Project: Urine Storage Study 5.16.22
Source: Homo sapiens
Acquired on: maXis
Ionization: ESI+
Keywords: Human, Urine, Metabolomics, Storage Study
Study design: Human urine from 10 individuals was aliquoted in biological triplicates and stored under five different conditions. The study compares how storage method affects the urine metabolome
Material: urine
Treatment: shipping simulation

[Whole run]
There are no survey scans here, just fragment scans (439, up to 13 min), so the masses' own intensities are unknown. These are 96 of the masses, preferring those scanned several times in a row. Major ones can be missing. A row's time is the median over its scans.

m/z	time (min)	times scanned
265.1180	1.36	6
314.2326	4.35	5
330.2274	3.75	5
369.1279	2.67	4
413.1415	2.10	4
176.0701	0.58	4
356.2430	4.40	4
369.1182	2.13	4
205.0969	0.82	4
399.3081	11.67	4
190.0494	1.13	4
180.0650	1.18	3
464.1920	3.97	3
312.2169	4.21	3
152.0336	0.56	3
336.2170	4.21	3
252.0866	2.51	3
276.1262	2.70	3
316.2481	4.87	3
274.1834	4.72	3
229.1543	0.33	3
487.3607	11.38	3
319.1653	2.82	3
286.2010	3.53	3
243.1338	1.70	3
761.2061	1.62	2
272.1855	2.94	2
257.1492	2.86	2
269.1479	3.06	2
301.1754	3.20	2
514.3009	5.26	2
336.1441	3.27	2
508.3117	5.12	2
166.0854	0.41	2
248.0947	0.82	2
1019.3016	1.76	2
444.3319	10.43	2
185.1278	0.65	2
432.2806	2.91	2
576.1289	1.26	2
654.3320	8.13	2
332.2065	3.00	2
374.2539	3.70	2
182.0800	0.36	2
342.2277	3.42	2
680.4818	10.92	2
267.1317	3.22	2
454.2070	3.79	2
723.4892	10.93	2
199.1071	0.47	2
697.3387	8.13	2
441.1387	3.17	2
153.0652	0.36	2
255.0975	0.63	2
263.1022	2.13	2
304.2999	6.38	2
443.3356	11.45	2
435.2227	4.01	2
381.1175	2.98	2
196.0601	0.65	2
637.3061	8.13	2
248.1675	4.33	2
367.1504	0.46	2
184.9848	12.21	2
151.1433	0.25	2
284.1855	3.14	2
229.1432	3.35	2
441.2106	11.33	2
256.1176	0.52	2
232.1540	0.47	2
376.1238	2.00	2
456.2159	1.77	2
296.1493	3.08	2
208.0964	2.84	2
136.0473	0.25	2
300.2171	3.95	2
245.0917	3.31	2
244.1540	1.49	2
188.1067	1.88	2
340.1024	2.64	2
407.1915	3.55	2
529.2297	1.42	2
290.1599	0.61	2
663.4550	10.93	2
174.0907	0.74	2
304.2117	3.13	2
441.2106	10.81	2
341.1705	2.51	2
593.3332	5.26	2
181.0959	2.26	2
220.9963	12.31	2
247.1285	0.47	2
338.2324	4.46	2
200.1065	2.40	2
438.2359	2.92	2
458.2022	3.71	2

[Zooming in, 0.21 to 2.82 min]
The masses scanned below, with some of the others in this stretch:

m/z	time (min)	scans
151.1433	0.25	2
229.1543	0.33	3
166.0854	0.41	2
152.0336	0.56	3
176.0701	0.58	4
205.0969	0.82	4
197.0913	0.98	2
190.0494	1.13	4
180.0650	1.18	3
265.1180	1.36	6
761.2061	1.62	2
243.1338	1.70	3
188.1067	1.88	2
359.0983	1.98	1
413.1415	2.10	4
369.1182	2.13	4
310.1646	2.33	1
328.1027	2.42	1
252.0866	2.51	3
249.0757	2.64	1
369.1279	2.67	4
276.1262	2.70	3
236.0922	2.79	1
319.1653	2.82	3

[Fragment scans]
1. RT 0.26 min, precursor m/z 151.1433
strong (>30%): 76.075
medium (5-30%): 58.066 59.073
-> Ion formula C6H19N2O2+; adduct and structure open.
Annotated peaks:
76.075 = C3H10NO+ (C3H9NO lost)
58.066 = C3H8N+

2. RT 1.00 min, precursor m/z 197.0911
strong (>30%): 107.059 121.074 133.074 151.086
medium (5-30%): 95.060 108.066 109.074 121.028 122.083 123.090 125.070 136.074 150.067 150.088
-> Ion C9H13N2O3+, likely [M+H]+ of C9H12N2O3; structure open.
Annotated peaks:
151.086 = C8H11N2O+ (CH2O2 lost)
136.074 = C8H10NO+ (CH3NO2 lost)
133.074 = C8H9N2+ (CH2O2 + H2O lost)
125.070 = C6H9N2O+ (C3H4O2 lost)
123.090 = C7H11N2+ (C2H2O3 lost)
121.074 = C7H9N2+ (C2H4O3 lost)
121.028 = C7H5O2+ (C2H8N2O lost)
109.074 = C6H9N2+ (C3H4O3 lost)
108.066 = C3H10NO3+ (C6H3N lost)
107.059 = C6H7N2+ (C3H6O3 lost)
95.060 = C5H7N2+

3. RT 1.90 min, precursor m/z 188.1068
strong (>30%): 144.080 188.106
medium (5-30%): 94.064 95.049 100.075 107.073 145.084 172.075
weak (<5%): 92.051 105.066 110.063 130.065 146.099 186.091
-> Ion formula C12H14NO+; adduct and structure open.
Annotated peaks:
188.106 = precursor
172.075 = C11H10NO+ (CH4 lost)
144.080 = C10H10N+ (C2H4O lost)
130.065 = C9H8N+ (C3H6O lost)
100.075 = C5H10NO+ (C7H4 lost)
95.049 = C6H7O+ (C6H7N lost)
94.064 = C6H8N+ (C6H6O lost)

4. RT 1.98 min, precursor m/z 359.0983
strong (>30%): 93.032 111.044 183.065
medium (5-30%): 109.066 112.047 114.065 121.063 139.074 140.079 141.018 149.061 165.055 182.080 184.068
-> Ion C15H19O10+, likely [M+H]+ of C15H18O10; structure open. Likely class: Tannins.
Annotated peaks:
183.065 = C9H11O4+
141.018 = C6H5O4+
139.074 = C8H11O2+
121.063 = C8H9O+
111.044 = C6H7O2+
93.032 = C6H5O+

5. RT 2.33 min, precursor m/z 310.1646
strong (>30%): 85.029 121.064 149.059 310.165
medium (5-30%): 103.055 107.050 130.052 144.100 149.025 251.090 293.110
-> Ion formula C16H24NO5+; adduct and structure open.
Annotated peaks:
310.165 = precursor
251.090 = C13H15O5+ (C3H9N lost)
149.059 = C9H9O2+
144.100 = C7H14NO2+
121.064 = C8H9O+
107.050 = C7H7O+
85.029 = C4H5O2+

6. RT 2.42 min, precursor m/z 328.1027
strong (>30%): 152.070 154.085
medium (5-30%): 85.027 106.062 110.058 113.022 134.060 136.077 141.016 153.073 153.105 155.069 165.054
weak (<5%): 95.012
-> Tentative: Acetaminophen glucuronide (C14H17NO8, [M+H]+), CC(=O)Nc1ccc(OC2OC(C(=O)O)C(O)C(O)C2O)cc1, or a close isomer.
Annotated peaks:
152.070 = C8H10NO2+
141.016 = C6H5O4+
113.022 = C5H5O3+
110.058 = C6H8NO+
95.012 = C5H3O2+
85.027 = C4H5O2+

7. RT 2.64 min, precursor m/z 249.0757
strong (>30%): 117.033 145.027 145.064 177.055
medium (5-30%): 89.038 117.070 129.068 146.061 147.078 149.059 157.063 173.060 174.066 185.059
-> Ion C13H13O5+, likely [M+H]+ of C13H12O5; structure open.
Candidates for C13H12O5 [M+H]+, with the chance of each:
COc1cc(C=CC(O)=CC(=O)C=O)ccc1O: 15%
not listed: 85%
Annotated peaks:
185.059 = C12H9O2+ (CH2O2 + H2O lost)
177.055 = C10H9O3+ (C3H4O2 lost)
173.060 = C11H9O2+ (C2H4O3 lost)
157.063 = C11H9O+ (C2H4O4 lost)
149.059 = C9H9O2+
145.064 = C10H9O+
145.027 = C9H5O2+
129.068 = C10H9+
117.070 = C9H9+
117.033 = C8H5O+
89.038 = C7H5+

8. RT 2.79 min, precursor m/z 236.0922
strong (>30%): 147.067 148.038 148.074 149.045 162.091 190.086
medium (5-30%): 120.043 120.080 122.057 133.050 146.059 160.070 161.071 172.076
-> Ion C12H14NO4+, likely [M+H]+ of C12H13NO4; structure open.
Annotated peaks:
190.086 = C11H12NO2+ (CH2O2 lost)
172.076 = C11H10NO+ (CH2O2 + H2O lost)
162.091 = C10H12NO+ (C2H2O3 lost)
148.074 = C9H10NO+ (C3H4O3 lost)
148.038 = C8H6NO2+ (C4H8O2 lost)
146.059 = C9H8NO+ (C3H6O3 lost)
133.050 = C5H9O4+
120.080 = C8H10N+
120.043 = C7H6NO+

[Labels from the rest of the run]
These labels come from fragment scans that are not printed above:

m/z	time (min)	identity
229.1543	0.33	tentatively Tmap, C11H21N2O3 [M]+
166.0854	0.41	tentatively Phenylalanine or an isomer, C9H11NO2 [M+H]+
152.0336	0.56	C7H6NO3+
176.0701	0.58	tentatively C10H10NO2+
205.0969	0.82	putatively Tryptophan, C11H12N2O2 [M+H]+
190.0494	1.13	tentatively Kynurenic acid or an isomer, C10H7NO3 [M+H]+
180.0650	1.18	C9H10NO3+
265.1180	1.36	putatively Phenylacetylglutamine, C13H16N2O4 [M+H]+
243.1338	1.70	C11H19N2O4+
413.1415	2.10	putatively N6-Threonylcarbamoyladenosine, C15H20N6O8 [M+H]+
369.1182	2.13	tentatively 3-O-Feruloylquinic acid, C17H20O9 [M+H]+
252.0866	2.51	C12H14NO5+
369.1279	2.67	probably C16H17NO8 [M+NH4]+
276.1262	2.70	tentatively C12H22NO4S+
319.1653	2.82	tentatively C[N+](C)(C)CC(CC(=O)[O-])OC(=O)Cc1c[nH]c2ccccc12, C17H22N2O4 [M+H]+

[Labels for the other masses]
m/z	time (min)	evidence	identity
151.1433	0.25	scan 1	C6H19N2O2+
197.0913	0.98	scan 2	probably C9H12N2O3 [M+H]+
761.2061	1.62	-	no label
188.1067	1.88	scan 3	C12H14NO+
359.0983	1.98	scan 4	probably C15H18O10 [M+H]+
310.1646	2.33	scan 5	C16H24NO5+
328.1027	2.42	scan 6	tentatively Acetaminophen glucuronide or an isomer, C14H17NO8 [M+H]+
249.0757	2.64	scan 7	probably C13H12O5 [M+H]+
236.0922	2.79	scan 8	probably C12H13NO4 [M+H]+